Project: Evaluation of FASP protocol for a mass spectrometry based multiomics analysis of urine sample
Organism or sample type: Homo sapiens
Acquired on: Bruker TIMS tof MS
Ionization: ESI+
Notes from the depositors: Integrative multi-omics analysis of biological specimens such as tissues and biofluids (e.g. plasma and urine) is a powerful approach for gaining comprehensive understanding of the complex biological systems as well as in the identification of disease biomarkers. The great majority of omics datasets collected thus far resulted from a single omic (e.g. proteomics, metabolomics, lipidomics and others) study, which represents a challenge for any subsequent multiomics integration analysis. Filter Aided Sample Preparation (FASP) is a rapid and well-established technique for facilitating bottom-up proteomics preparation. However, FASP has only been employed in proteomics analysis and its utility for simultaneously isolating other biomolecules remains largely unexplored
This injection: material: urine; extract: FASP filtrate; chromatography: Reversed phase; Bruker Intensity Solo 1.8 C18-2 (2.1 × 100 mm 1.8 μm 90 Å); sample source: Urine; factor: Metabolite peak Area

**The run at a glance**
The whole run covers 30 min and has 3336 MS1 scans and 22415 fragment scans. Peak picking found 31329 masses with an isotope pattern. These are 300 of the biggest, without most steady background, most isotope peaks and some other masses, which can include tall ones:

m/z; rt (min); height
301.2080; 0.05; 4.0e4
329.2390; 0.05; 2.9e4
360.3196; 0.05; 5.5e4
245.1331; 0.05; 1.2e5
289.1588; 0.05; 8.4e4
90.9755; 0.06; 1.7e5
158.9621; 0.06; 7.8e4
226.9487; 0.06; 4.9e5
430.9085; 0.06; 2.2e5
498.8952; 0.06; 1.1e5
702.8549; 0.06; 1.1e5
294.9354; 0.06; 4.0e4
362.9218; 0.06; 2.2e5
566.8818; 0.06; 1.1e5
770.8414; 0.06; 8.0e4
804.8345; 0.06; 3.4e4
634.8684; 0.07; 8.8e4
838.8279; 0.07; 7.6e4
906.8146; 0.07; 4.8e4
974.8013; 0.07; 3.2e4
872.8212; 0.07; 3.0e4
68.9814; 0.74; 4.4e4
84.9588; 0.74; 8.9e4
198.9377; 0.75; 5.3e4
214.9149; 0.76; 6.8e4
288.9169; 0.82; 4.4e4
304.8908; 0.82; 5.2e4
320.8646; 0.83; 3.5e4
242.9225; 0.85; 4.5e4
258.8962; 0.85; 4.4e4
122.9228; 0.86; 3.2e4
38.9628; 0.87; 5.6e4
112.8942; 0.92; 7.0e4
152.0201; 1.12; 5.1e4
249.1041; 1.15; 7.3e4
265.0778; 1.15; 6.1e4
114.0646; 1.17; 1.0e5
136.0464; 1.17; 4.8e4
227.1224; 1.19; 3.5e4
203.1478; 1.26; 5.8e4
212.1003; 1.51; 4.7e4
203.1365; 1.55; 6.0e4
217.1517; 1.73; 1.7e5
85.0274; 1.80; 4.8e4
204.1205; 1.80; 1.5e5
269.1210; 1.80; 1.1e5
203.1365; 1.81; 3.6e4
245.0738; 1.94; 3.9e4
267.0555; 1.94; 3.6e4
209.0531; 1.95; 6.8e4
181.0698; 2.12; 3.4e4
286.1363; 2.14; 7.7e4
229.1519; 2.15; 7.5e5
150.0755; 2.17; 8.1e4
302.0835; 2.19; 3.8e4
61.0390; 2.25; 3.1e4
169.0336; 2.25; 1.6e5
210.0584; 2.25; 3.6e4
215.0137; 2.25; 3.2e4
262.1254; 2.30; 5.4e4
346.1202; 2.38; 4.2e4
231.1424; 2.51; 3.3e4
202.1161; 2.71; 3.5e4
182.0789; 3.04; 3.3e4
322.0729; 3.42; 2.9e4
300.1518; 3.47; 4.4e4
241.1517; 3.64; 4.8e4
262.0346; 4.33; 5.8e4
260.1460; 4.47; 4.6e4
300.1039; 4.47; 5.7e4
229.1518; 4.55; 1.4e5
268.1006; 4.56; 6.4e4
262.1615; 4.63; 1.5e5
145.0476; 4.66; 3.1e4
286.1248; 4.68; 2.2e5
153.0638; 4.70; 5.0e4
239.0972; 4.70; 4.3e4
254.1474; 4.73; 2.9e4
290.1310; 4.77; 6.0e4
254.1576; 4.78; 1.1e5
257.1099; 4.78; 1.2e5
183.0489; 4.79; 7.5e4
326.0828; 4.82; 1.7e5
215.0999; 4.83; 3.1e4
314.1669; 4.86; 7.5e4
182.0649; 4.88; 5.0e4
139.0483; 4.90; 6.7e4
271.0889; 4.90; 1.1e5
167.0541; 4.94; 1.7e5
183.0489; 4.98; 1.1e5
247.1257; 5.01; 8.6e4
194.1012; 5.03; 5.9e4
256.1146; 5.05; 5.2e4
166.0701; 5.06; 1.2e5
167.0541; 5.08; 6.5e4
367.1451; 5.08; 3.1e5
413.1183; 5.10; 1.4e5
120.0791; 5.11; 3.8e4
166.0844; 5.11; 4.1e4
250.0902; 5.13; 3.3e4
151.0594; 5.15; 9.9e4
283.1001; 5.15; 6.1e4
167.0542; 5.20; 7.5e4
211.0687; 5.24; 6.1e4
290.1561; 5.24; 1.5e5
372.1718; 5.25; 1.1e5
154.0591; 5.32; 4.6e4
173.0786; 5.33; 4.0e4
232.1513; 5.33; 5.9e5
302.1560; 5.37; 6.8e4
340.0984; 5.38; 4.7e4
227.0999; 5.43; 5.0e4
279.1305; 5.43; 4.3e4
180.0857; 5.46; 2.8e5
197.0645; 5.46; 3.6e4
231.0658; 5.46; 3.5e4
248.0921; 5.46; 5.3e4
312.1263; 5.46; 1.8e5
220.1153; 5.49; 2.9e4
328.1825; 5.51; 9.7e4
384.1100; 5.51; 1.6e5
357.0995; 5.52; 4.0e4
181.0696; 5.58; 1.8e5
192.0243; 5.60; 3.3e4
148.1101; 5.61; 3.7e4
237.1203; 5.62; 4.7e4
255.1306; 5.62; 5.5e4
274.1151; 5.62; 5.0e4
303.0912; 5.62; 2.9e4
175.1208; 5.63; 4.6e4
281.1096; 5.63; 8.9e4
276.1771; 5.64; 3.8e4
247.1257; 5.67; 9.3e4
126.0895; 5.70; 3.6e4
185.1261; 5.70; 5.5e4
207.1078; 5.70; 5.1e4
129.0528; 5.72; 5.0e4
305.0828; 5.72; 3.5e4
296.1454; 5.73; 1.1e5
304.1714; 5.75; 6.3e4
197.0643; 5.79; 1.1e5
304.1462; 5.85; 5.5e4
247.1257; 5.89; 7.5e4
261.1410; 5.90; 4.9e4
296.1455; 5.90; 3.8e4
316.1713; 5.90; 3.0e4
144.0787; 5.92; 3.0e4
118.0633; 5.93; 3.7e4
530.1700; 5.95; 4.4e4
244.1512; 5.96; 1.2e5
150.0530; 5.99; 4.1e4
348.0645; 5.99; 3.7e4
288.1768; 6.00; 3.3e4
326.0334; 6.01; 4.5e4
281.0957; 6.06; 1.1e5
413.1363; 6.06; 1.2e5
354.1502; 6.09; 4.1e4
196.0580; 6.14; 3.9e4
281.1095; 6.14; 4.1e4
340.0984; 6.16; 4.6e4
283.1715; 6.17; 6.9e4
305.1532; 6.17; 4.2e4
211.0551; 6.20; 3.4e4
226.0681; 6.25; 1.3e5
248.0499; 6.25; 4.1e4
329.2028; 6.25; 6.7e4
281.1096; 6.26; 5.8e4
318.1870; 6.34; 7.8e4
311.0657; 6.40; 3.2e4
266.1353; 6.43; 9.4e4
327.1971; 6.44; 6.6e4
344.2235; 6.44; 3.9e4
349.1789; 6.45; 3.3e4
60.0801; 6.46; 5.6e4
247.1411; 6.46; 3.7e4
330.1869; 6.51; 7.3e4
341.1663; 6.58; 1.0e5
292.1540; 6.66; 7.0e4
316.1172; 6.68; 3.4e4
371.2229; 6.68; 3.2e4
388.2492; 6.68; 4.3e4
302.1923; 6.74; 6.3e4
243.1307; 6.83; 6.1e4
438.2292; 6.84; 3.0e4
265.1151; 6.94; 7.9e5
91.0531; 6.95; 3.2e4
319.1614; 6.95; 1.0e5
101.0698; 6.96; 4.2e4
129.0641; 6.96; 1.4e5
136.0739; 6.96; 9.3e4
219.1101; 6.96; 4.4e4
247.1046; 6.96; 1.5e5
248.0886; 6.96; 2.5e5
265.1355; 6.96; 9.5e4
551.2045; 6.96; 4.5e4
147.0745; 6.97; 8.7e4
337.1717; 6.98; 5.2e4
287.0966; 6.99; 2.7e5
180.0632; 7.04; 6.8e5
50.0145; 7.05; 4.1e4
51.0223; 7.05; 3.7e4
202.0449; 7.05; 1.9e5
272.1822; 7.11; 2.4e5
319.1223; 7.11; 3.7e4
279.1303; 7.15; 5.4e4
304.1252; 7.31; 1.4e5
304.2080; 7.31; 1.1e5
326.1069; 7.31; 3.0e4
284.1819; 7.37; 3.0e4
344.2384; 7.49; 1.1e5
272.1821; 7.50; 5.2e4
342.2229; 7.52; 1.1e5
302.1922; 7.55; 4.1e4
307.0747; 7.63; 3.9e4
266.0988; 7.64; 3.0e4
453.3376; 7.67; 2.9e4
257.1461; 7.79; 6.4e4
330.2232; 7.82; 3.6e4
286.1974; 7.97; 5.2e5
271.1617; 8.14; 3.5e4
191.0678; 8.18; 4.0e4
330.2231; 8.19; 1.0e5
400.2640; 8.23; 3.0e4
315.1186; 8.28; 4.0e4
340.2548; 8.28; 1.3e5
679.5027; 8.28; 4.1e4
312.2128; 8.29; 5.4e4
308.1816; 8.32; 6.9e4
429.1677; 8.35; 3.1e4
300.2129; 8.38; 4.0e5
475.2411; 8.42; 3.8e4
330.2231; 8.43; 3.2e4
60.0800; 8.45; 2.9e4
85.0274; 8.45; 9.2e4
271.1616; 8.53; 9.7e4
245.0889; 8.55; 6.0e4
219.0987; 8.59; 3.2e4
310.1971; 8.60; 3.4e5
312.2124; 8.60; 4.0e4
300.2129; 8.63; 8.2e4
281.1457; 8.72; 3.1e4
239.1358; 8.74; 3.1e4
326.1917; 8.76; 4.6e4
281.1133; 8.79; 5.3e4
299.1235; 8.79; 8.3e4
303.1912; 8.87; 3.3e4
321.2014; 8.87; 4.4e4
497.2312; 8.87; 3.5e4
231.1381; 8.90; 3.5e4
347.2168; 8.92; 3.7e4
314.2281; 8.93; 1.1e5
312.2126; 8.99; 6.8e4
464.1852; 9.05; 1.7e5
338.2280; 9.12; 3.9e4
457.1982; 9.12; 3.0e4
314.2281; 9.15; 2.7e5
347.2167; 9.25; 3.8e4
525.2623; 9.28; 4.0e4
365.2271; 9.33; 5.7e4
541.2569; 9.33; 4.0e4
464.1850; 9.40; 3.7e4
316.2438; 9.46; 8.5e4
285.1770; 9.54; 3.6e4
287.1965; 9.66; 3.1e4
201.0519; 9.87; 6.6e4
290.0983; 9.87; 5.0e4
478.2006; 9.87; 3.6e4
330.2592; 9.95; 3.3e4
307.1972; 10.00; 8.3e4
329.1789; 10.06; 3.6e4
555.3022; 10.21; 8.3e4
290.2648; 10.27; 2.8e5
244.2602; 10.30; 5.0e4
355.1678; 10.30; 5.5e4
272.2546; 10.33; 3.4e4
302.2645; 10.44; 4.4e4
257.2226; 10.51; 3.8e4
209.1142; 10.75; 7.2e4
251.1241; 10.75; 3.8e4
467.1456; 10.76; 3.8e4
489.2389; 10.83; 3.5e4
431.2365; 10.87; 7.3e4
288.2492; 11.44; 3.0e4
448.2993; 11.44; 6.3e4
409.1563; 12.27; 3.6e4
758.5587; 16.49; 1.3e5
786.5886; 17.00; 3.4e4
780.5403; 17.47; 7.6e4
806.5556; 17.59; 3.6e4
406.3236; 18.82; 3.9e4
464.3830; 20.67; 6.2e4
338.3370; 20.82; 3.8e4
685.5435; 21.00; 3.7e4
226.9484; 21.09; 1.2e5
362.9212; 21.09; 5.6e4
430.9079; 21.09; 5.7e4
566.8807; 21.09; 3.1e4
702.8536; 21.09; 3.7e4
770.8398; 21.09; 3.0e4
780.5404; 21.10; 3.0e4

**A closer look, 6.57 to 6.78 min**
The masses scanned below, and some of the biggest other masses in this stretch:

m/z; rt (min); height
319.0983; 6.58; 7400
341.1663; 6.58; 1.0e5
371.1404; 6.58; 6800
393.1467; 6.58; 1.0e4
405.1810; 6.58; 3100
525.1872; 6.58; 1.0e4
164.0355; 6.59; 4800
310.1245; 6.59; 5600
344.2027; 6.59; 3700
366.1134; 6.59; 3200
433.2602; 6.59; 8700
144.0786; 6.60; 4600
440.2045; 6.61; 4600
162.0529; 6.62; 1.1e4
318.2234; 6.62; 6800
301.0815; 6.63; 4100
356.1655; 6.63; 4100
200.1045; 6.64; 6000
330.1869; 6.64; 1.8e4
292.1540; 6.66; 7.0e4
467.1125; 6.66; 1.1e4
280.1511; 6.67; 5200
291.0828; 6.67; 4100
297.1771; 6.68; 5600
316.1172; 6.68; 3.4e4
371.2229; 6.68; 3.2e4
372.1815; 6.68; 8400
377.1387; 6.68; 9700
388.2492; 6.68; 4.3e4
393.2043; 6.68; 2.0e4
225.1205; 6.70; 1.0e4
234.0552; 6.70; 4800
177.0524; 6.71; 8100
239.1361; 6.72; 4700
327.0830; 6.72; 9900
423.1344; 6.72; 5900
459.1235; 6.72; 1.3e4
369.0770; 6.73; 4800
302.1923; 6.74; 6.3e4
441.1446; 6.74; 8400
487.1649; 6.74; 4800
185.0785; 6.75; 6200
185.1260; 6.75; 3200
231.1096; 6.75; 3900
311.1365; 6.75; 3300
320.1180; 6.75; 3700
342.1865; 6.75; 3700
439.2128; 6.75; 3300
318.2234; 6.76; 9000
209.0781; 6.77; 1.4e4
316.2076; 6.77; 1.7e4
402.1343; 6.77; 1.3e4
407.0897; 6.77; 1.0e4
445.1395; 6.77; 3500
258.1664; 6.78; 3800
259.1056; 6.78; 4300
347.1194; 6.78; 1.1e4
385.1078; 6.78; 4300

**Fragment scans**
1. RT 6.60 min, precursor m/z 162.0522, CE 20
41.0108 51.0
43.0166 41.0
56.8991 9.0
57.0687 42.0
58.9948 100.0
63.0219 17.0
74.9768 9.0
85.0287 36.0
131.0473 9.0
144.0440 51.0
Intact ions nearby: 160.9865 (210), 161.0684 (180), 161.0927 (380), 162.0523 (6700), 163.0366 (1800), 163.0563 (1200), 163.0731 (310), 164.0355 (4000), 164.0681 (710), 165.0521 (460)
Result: Tentative composition C9H8NO2+. This scan alone may not settle the call. Much of the strong signal is not assigned to this ion.

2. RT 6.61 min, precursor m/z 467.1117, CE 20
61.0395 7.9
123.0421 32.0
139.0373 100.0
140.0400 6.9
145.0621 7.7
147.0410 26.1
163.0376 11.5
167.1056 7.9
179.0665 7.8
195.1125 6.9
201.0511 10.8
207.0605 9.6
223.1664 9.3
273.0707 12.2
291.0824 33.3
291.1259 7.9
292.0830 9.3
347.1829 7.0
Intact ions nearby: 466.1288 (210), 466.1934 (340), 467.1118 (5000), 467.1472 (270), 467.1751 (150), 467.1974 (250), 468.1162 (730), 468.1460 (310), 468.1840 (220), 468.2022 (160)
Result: Ion formula C21H23O12+; adduct and structure open. This scan alone may not settle the call.
Peak assignments:
123.0421 C7H7O2+
139.0373 C7H7O3+
145.0621 C10H9O+
163.0376 C9H7O3+
167.1056 C10H15O2+
291.0824 C15H15O6+
Possible structures for C21H22O12 [M+H]+ (probability):
Epicatechin-3'-glucuronide, O=C(O)C1OC(Oc2cc(C3Oc4cc(O)cc(O)c4CC3O)ccc2O)C(O)C(O)C1O 0.04
Epicatechin-7-glucuronide, O=C(O)C1OC(Oc2cc(O)c3c(c2)OC(c2ccc(O)c(O)c2)C(O)C3)C(O)C(O)C1O 0.03
Epicatechin-4'-glucuronide, O=C(O)C1OC(Oc2ccc(C3Oc4cc(O)cc(O)c4CC3O)cc2O)C(O)C(O)C1O 0.03
Epicatechin 3-glucuronide, O=C(O)C1OC(OC2Cc3c(O)cc(O)cc3OC2c2ccc(O)c(O)c2)C(O)C(O)C1O 0.03
none of these 0.87

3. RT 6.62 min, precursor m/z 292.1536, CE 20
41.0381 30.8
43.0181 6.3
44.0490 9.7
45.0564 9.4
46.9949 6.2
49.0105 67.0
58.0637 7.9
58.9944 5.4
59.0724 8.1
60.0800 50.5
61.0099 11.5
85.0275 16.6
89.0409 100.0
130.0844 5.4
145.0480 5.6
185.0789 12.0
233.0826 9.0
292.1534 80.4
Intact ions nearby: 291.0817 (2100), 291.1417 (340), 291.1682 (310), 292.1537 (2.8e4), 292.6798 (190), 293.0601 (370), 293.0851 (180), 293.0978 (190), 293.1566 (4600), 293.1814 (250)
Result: C13H26NO4S+; most likely C13H26NO4S as [M]+. No structure assigned. Class: Fatty Acyls.
Peak assignments:
41.0381 C3H5+
43.0181 C2H3O+
44.0490 C2H6N+
46.9949 CH3S+
49.0105 CH5S+
58.0637 C3H8N+
58.9944 C2H3S+
60.0800 C3H10N+
61.0099 C2H5S+
85.0275 C4H5O2+
89.0409 C4H9S+
130.0844 C6H12NO2+
145.0480 C6H9O4+
185.0789 C9H13O4+
233.0826 C10H17O4S+
292.1534 precursor

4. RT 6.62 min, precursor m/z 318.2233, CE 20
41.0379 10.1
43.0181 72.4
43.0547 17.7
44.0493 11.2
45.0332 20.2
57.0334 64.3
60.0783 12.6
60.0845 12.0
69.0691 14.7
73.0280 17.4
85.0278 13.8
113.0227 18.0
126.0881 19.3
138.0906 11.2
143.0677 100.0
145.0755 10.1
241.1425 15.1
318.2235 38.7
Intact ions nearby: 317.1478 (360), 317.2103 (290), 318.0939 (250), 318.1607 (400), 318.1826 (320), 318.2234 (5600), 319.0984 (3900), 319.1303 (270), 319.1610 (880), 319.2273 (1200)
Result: Tentative composition C16H32NO5+. This scan alone may not settle the call.
Peak assignments:
41.0379 C3H5+
43.0181 C2H3O+
43.0547 C3H7+
44.0493 C2H6N+
45.0332 C2H5O+
57.0334 C3H5O+
69.0691 C5H9+
73.0280 C3H5O2+
85.0278 C4H5O2+
113.0227 C5H5O3+
138.0906 C8H12NO+
143.0677 C7H11O3+
241.1425 C13H21O4+
318.2235 precursor

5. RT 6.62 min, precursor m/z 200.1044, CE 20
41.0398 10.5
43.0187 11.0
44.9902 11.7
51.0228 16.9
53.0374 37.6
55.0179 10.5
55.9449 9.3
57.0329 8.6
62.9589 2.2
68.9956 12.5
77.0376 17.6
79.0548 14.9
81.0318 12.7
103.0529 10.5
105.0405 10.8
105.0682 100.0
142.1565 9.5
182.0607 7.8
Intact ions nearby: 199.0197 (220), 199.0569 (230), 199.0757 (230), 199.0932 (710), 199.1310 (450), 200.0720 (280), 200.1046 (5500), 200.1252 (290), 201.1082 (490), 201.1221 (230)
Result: Tentative composition C13H14NO+. This spectrum alone may not be enough to confirm it.
Peak assignments:
41.0398 C3H5+
43.0187 C2H3O+
51.0228 C4H3+
53.0374 C4H5+
55.0179 C3H3O+
57.0329 C3H5O+
77.0376 C6H5+
79.0548 C6H7+
81.0318 C5H5O+
103.0529 C8H7+
105.0682 C8H9+

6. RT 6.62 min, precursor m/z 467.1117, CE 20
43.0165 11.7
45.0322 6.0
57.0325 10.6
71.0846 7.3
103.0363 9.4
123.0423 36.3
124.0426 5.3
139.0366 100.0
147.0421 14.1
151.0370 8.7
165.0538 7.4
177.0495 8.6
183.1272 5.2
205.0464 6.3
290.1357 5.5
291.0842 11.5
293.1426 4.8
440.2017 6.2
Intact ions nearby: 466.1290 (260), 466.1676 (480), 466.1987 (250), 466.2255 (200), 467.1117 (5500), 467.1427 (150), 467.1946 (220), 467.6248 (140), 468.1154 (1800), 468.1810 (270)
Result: Tentative composition C21H23O12+.
Peak assignments:
43.0165 C2H3O+
45.0322 C2H5O+
57.0325 C3H5O+
71.0846 C5H11+
123.0423 C7H7O2+
139.0366 C7H7O3+
147.0421 C9H7O2+
151.0370 C8H7O3+
165.0538 C9H9O3+
205.0464 C11H9O4+
291.0842 C15H15O6+
Possible structures for C21H22O12 [M+H]+ (probability):
Epicatechin-7-glucuronide, O=C(O)C1OC(Oc2cc(O)c3c(c2)OC(c2ccc(O)c(O)c2)C(O)C3)C(O)C(O)C1O 0.04
Epicatechin 3-glucuronide, O=C(O)C1OC(OC2Cc3c(O)cc(O)cc3OC2c2ccc(O)c(O)c2)C(O)C(O)C1O 0.04
Epicatechin-3'-glucuronide, O=C(O)C1OC(Oc2cc(C3Oc4cc(O)cc(O)c4CC3O)ccc2O)C(O)C(O)C1O 0.03
none of these 0.89

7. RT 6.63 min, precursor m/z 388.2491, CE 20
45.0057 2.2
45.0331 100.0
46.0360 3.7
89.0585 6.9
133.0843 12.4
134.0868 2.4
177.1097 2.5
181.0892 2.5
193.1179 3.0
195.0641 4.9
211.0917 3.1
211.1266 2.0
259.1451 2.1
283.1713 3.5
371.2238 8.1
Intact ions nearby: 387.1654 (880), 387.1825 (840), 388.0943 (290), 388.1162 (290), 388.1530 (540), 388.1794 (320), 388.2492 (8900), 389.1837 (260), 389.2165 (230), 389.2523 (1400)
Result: [M+NH4]+ of C16H34O9; best candidate, uncertain: Octaethylene glycol, OCCOCCOCCOCCOCCOCCOCCOCCO. Class: Organooxygen compounds.
Peak assignments:
45.0331 C2H5O+
89.0585 C4H9O2+
133.0843 C6H13O3+
195.0641 C10H11O4+
371.2238 C16H35O9+
Possible structures for C16H34O9 [M+NH4]+ (probability):
Octaethylene glycol, OCCOCCOCCOCCOCCOCCOCCOCCO 0.69
none of these 0.31

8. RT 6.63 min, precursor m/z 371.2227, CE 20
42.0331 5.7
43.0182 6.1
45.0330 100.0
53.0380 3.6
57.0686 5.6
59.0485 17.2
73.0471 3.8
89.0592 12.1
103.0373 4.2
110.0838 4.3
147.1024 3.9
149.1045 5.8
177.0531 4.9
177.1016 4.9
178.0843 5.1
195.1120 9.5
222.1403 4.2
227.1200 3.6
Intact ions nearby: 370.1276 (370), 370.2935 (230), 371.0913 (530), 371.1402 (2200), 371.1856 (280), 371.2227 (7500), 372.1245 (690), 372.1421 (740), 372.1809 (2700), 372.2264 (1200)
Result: Elutes with scan 7, and the two masses fit one molecule, C16H34O9, as [M+NH4]+ there and [M+H]+ here. Tentatively Octaethylene glycol, OCCOCCOCCOCCOCCOCCOCCOCCO or a related isomer (C16H34O9, [M+H]+). This ion alone may not settle the call.
Peak assignments:
43.0182 C2H3O+
45.0330 C2H5O+
57.0686 C4H9+
59.0485 C3H7O+
89.0592 C4H9O2+
103.0373 C4H7O3+
177.0531 C10H9O3+

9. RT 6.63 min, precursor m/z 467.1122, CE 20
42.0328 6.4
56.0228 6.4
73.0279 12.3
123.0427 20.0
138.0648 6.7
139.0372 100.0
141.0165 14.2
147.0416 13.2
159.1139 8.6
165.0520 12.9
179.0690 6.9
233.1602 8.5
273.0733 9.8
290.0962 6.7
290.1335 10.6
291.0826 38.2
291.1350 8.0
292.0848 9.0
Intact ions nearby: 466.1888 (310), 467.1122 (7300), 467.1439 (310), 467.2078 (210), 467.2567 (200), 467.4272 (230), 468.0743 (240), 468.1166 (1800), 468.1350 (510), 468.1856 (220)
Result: Tentative composition C21H23O12+. Class: Flavonoids.
Peak assignments:
73.0279 C3H5O2+
123.0427 C7H7O2+
139.0372 C7H7O3+
141.0165 C6H5O4+
147.0416 C9H7O2+
165.0520 C9H9O3+
179.0690 C10H11O3+
273.0733 C15H13O5+
291.0826 C15H15O6+
Possible structures for C21H22O12 [M+H]+ (probability):
Epicatechin-7-glucuronide, O=C(O)C1OC(Oc2cc(O)c3c(c2)OC(c2ccc(O)c(O)c2)C(O)C3)C(O)C(O)C1O 0.05
Epicatechin-3'-glucuronide, O=C(O)C1OC(Oc2cc(C3Oc4cc(O)cc(O)c4CC3O)ccc2O)C(O)C(O)C1O 0.04
Epicatechin 3-glucuronide, O=C(O)C1OC(OC2Cc3c(O)cc(O)cc3OC2c2ccc(O)c(O)c2)C(O)C(O)C1O 0.04
none of these 0.87

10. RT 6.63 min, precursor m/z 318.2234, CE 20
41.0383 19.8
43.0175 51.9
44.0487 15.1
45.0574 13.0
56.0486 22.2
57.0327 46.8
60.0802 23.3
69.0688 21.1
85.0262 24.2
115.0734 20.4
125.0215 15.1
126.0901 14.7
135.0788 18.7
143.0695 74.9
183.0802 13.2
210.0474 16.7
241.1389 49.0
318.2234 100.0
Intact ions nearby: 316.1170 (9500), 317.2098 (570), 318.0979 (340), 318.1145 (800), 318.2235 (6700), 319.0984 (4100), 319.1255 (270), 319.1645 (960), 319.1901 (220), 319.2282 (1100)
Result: Tentative composition C16H32NO5+. This scan alone may not settle the call.
Peak assignments:
41.0383 C3H5+
43.0175 C2H3O+
44.0487 C2H6N+
56.0486 C3H6N+
57.0327 C3H5O+
60.0802 C3H10N+
69.0688 C5H9+
85.0262 C4H5O2+
115.0734 C6H11O2+
125.0215 C6H5O3+
126.0901 C7H12NO+
135.0788 C9H11O+
143.0695 C7H11O3+
318.2234 precursor

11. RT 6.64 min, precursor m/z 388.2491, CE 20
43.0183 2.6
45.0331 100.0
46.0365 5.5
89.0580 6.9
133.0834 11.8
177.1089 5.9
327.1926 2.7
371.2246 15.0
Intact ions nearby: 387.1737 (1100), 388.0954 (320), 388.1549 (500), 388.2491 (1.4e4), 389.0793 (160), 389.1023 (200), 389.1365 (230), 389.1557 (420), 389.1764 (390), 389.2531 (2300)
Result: Likely Octaethylene glycol, OCCOCCOCCOCCOCCOCCOCCOCCO (C16H34O9, [M+NH4]+). Class: Organooxygen compounds.
Peak assignments:
45.0331 C2H5O+
89.0580 C4H9O2+ from *CCOCCO
133.0834 C6H13O3+ from *CCOCCOCCO
371.2246 C16H35O9+
Possible structures for C16H34O9 [M+NH4]+ (probability):
Octaethylene glycol, OCCOCCOCCOCCOCCOCCOCCOCCO 0.72
none of these 0.28

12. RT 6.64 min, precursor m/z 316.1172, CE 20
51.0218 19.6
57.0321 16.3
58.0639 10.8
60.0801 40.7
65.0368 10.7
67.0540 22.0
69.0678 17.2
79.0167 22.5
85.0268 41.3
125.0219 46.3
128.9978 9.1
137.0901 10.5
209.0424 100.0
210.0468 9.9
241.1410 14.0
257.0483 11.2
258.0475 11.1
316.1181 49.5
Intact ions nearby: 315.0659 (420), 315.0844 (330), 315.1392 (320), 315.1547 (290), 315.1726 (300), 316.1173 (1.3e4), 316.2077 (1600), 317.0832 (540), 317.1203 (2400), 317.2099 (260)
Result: Tentative composition C14H22NO5S+.
Peak assignments:
51.0218 C4H3+
57.0321 C3H5O+
58.0639 C3H8N+
60.0801 C3H10N+
65.0368 C5H5+
67.0540 C5H7+
69.0678 C5H9+
79.0167 C5H3O+
85.0268 C4H5O2+
125.0219 C6H5O3+
209.0424 C10H9O5+
241.1410 C13H21O4+
257.0483 C11H13O5S+
316.1181 precursor
Possible structures for C14H22NO5S [M]+ (probability):
CSCc1ccc(C(=O)OC(CC(=O)O)C[N+](C)(C)C)o1 (in silico) 0.19
none of these 0.81

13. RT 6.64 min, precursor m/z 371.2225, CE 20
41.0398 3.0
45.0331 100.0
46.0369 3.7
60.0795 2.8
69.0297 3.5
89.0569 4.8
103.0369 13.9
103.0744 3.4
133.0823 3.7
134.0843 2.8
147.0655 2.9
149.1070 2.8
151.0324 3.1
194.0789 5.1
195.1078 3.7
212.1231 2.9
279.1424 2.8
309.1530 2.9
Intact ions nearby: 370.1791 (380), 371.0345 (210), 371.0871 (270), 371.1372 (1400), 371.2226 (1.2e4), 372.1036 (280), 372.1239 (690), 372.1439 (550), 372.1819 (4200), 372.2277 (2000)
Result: Appears at about the same time as scan 11, and together they fit one molecule, C16H34O9, as [M+NH4]+ there and [M+H]+ here. [M+H]+ of C16H34O9; best candidate, uncertain: Octaethylene glycol, OCCOCCOCCOCCOCCOCCOCCOCCO. This ion alone may not settle the call.
Peak assignments:
45.0331 C2H5O+
103.0369 C4H7O3+

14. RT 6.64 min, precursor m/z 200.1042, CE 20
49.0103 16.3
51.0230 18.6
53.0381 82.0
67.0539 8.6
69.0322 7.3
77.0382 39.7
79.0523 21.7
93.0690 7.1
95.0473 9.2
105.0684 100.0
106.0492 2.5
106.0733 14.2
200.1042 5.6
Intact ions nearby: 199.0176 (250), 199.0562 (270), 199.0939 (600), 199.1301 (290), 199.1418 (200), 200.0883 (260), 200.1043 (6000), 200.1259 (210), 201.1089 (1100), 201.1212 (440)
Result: Tentative composition C13H14NO+. This spectrum alone may not be enough to confirm it.
Peak assignments:
51.0230 C4H3+
53.0381 C4H5+
67.0539 C5H7+
69.0322 C4H5O+
77.0382 C6H5+
79.0523 C6H7+
93.0690 C7H9+
95.0473 C6H7O+
105.0684 C8H9+
200.1042 precursor

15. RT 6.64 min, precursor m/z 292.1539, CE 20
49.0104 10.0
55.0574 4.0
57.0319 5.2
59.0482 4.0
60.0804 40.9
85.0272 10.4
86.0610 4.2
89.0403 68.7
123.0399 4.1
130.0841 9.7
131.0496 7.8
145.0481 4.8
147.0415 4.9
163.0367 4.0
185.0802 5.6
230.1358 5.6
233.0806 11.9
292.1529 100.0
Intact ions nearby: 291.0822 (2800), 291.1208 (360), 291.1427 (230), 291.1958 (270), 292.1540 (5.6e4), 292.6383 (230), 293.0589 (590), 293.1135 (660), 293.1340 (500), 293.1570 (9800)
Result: Tentative composition C13H26NO4S+.
Peak assignments:
49.0104 CH5S+
57.0319 C3H5O+
59.0482 C3H7O+
60.0804 C3H10N+
85.0272 C4H5O2+
86.0610 C4H8NO+
89.0403 C4H9S+
130.0841 C6H12NO2+
131.0496 C9H7O+
145.0481 C6H9O4+
147.0415 C9H7O2+
185.0802 C9H13O4+
230.1358 C11H20NO4+
233.0806 C10H17O4S+
292.1529 precursor

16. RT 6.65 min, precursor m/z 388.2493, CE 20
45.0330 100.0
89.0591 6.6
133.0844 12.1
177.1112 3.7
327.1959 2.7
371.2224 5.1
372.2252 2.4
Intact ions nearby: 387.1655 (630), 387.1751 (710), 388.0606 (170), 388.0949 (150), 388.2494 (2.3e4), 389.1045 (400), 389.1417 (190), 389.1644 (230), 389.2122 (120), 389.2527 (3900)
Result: Likely Octaethylene glycol, OCCOCCOCCOCCOCCOCCOCCOCCO (C16H34O9, [M+NH4]+). Class: Organooxygen compounds.
Peak assignments:
45.0330 C2H5O+
89.0591 C4H9O2+ from *CCOCCO
133.0844 C6H13O3+ from *CCOCCOCCO
371.2224 C16H35O9+
Possible structures for C16H34O9 [M+NH4]+ (probability):
Octaethylene glycol, OCCOCCOCCOCCOCCOCCOCCOCCO 0.72
none of these 0.28

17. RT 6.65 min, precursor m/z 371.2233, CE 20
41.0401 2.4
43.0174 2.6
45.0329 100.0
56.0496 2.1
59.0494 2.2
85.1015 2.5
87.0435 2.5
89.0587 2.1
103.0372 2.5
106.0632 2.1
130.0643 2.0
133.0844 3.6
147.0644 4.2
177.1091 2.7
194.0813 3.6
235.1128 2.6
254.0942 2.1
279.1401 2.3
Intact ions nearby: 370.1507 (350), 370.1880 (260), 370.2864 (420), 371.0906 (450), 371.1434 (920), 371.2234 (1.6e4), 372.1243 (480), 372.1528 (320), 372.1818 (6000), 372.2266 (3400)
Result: Elutes with scan 11, and the two masses fit one molecule, C16H34O9, as [M+NH4]+ there and [M+H]+ here. The ion is then C16H35O9+.
Peak assignments:
45.0329 C2H5O+
147.0644 C6H11O4+
Possible structures for C16H34O9 [M+H]+ (probability):
Octaethylene glycol, OCCOCCOCCOCCOCCOCCOCCOCCO 0.17
none of these 0.83

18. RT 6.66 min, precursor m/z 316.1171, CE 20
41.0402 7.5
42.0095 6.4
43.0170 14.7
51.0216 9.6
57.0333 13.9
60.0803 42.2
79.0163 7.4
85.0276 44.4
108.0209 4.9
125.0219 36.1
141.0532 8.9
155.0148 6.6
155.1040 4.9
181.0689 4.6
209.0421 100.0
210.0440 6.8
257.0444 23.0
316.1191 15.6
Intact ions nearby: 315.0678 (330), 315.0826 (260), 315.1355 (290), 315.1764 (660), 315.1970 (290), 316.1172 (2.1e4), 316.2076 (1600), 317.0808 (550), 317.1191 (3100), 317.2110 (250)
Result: Tentative composition C14H22NO5S+.
Peak assignments:
41.0402 C3H5+
43.0170 C2H3O+
51.0216 C4H3+
57.0333 C3H5O+
60.0803 C3H10N+
79.0163 C5H3O+
85.0276 C4H5O2+
125.0219 C6H5O3+
141.0532 C7H9O3+
155.0148 C7H7O2S+
155.1040 C9H15O2+
181.0689 C10H13OS+
209.0421 C10H9O5+
257.0444 C11H13O5S+
316.1191 precursor
Possible structures for C14H22NO5S [M]+ (probability):
CSCc1ccc(C(=O)OC(CC(=O)O)C[N+](C)(C)C)o1 (in silico) 0.19
none of these 0.81

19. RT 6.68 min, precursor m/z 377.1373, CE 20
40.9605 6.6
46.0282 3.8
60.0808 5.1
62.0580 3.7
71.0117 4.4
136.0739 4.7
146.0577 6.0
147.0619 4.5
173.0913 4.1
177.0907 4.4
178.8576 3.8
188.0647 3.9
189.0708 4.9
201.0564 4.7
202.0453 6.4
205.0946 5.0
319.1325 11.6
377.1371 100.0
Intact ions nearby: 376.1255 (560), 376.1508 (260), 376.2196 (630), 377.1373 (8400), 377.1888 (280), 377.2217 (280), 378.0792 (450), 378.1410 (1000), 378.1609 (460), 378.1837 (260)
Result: Low-mass fragments fit 71.0117 C3H3O2+, 62.0580 C2H8NO+, 60.0808 C3H10N+.

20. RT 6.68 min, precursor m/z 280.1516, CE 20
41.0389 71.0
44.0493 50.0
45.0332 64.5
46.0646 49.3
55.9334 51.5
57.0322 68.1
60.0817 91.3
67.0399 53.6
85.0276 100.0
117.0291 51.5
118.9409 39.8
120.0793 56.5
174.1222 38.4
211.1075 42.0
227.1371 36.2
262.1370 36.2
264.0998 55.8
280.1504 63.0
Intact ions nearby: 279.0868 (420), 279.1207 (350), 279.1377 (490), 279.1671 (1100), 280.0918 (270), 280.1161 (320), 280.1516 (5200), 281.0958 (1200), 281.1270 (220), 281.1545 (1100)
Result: A weak lead: CAR 6:1, C13H23NO4, [M+Na]+. This ion alone may not settle the call.
Peak assignments:
41.0389 C3H5+
44.0493 C2H6N+
45.0332 C2H5O+
46.0646 C2H8N+
57.0322 C3H5O+
60.0817 C3H10N+
85.0276 C4H5O2+
117.0291 C6H6NaO+
262.1370 C13H21NNaO3+
280.1504 precursor

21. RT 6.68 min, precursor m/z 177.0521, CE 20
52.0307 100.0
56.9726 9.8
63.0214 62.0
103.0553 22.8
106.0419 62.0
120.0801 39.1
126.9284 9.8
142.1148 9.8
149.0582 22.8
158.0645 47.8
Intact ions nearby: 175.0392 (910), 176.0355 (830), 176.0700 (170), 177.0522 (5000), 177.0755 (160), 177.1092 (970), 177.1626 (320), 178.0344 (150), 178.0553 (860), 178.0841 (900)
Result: Mass differences fit CO to 149.0582. Tentative formulas, best first: C10H9O3+ 0.70. Under C10H9O3+: assigned ions: 149.0582 C9H9O2+, 103.0553 C8H7+, 63.0214 C5H3+.

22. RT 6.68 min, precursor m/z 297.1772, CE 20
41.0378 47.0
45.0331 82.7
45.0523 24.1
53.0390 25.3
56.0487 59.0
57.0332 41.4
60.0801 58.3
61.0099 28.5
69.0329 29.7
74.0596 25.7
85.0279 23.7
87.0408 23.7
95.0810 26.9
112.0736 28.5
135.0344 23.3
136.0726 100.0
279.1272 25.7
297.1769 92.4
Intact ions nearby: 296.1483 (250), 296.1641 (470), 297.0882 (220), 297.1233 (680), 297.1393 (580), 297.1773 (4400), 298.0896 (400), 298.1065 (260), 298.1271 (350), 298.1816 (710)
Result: Low-mass fragments fit 74.0596 C3H8NO+, 60.0801 C3H10N+, 57.0332 C3H5O+, 56.0487 C3H6N+, 53.0390 C4H5+, 45.0331 C2H5O+, 41.0378 C3H5+.

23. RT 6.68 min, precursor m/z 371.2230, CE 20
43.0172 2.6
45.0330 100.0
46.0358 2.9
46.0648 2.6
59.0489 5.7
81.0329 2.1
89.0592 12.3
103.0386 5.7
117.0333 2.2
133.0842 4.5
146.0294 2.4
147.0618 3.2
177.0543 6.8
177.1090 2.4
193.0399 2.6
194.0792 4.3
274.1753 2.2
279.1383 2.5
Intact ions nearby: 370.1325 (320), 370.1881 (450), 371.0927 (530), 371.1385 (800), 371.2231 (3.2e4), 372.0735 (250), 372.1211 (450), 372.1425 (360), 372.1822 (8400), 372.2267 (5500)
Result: Appears at about the same time as scan 11, and the two masses fit one molecule, C16H34O9, as [M+NH4]+ there and [M+H]+ here. That would make the ion C16H35O9+.
Peak assignments:
45.0330 C2H5O+
59.0489 C3H7O+
89.0592 C4H9O2+
103.0386 C4H7O3+
133.0842 C6H13O3+
177.0543 C10H9O3+
Possible structures for C16H34O9 [M+H]+ (probability):
Octaethylene glycol, OCCOCCOCCOCCOCCOCCOCCOCCO 0.17
none of these 0.83

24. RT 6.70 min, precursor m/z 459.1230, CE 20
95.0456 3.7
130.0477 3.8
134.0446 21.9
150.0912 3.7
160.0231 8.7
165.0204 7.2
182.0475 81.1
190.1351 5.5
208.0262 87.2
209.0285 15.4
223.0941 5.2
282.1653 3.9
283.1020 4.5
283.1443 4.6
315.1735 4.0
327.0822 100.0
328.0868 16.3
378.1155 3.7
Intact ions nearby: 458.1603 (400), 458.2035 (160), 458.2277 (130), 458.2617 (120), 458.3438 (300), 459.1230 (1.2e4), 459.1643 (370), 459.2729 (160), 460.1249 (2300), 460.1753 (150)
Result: Likely CSc1nc(NC(=O)NC(C(=O)O)C(C)O)c2ncn(C3OC(CO)C(O)C3O)c2n1 (C16H22N6O8S, [M+H]+). Class: Purine nucleosides.
Peak assignments:
283.1443 C14H23N2O2S+
Possible structures for C16H22N6O8S [M+H]+ (probability):
CSc1nc(NC(=O)NC(C(=O)O)C(C)O)c2ncn(C3OC(CO)C(O)C3O)c2n1 0.71
none of these 0.29

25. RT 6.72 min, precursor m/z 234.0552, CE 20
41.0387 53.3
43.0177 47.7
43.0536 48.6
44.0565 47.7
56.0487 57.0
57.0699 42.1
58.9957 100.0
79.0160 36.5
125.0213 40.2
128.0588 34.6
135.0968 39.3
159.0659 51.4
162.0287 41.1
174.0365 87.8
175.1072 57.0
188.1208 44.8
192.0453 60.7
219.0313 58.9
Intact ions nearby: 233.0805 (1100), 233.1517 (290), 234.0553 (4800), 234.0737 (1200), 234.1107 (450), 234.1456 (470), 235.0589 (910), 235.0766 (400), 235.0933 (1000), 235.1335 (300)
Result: Mass differences fit C2H2O to 192.0453, C2H4O2 to 174.0365. Low-mass fragments fit 57.0699 C4H9+, 56.0487 C3H6N+, 43.0536 C3H7+, 43.0177 C2H3O+, 41.0387 C3H5+. Tentative formulas, best first: C12H12NO2S+ 0.37.

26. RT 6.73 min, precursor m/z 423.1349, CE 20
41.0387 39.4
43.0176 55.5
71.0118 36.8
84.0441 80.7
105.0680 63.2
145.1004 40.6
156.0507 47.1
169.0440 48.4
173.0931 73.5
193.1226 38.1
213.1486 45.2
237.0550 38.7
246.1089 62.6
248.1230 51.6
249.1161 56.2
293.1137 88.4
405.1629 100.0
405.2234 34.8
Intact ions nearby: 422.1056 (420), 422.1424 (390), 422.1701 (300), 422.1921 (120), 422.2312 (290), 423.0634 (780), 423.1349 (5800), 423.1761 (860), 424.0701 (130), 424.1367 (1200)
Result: Low-mass fragments fit 71.0118 C3H3O2+, 43.0176 C2H3O+, 41.0387 C3H5+.

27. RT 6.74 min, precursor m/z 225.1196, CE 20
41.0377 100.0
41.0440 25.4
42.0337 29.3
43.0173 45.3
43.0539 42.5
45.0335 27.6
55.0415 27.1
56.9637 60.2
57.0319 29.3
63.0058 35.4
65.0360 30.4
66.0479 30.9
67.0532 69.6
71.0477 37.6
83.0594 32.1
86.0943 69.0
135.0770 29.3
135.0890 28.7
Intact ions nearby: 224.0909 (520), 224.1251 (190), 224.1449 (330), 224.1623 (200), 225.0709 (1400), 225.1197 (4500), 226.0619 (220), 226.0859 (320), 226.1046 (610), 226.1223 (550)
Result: Tentative composition C11H17N2O3+. This scan alone may not settle the call.
Peak assignments:
41.0377 C3H5+
42.0337 C2H4N+
43.0173 C2H3O+
43.0539 C3H7+
45.0335 C2H5O+
57.0319 C3H5O+
63.0058 CH3O3+
67.0532 C5H7+
71.0477 C4H7O+
83.0594 C4H7N2+
86.0943 C5H12N+
135.0770 C4H11N2O3+

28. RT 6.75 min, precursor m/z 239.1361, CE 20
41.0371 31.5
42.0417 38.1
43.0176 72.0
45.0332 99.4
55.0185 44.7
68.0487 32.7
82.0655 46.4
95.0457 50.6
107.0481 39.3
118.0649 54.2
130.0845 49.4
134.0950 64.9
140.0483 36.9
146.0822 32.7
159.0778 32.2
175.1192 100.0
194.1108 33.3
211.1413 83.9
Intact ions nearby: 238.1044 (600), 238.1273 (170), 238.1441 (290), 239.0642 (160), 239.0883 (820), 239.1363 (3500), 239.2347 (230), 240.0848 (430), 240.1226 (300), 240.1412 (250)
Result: Level 4: C12H19N2O3+.
Peak assignments:
41.0371 C3H5+
43.0176 C2H3O+
45.0332 C2H5O+
55.0185 C3H3O+
68.0487 C4H6N+
82.0655 C5H8N+
107.0481 C7H7O+
118.0649 C8H8N+
130.0845 C6H12NO2+
134.0950 C9H12N+
140.0483 C10H6N+
159.0778 C11H11O+
211.1413 C11H19N2O2+

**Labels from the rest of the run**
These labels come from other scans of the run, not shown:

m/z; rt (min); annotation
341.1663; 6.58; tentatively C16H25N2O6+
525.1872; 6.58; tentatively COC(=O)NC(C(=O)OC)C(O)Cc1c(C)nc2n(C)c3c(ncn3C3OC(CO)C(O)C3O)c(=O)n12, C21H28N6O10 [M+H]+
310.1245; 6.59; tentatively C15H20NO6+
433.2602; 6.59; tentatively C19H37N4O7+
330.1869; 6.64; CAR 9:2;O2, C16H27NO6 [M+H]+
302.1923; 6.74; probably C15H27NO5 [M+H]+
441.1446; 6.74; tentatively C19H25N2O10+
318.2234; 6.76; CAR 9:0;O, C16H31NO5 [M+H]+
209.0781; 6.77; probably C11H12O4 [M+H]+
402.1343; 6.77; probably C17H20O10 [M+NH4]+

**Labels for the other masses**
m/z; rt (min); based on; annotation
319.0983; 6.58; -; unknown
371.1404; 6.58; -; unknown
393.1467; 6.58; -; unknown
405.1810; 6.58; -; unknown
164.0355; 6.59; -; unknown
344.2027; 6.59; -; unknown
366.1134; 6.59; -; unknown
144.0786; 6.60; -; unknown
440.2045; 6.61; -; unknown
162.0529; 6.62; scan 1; tentatively C9H8NO2+ (the spectrum may be mixed)
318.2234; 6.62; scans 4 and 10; tentatively C16H32NO5+
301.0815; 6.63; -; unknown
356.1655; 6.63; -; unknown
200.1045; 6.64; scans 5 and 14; tentatively C13H14NO+
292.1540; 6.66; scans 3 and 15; probably C13H26NO4S [M]+
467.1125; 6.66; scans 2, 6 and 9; probably C21H23O12+
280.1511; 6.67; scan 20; tentatively CAR 6:1, C13H23NO4 [M+Na]+
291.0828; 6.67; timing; probably an in-source fragment of the molecule that gives 467.1125 (C21H23O12+)
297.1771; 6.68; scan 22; unknown
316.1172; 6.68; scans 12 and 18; tentatively C14H22NO5S+
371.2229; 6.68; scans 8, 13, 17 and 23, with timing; probably [M+H]+ of the molecule that gives 388.2492 (likely Octaethylene glycol), usually a lab contaminant
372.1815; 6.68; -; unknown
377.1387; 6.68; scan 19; unknown
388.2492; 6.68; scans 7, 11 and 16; likely Octaethylene glycol, C16H34O9 [M+NH4]+, usually a lab contaminant
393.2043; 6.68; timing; probably [M+Na]+ of the molecule that gives 388.2492 (likely Octaethylene glycol), usually a lab contaminant
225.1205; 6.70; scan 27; tentatively C11H17N2O3+
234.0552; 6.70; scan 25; unknown
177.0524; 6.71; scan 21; unknown
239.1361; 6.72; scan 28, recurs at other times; C12H19N2O3+ (perhaps background, or a peak's tail)
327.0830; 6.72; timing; probably an in-source fragment of the molecule that gives 459.1235 (C16H22N6O8S)
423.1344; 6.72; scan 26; unknown
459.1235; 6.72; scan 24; likely CSc1nc(NC(=O)NC(C(=O)O)C(C)O)c2ncn(C3OC(CO)C(O)C3O)c2n1, C16H22N6O8S [M+H]+
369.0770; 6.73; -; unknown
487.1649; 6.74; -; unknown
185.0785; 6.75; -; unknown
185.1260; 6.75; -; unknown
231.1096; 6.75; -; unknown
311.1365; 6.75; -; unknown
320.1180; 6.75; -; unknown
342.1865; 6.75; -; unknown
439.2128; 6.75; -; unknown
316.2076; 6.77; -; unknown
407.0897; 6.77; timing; probably [M+Na]+ of the molecule that gives 402.1343 (C17H20O10)
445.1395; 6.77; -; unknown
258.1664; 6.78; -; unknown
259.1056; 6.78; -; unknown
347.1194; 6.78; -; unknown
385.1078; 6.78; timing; probably [M+H]+ of the molecule that gives 402.1343 (C17H20O10)

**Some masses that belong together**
- At 6.68 min, 3 masses probably come from one molecule, likely Octaethylene glycol (C16H34O9), usually a lab contaminant: 388.2492 [M+NH4]+, 371.2229 [M+H]+ and 393.2043 [M+Na]+.
- At 6.72 min, 2 masses probably come from one molecule, likely CSc1nc(NC(=O)NC(C(=O)O)C(C)O)c2ncn(C3OC(CO)C(O)C3O)c2n1 (C16H22N6O8S): 459.1235 [M+H]+ and 327.0830 fragment.
- At 6.77 min, 3 masses probably come from one molecule, C17H20O10: 402.1343 [M+NH4]+, 385.1078 [M+H]+ and 407.0897 [M+Na]+.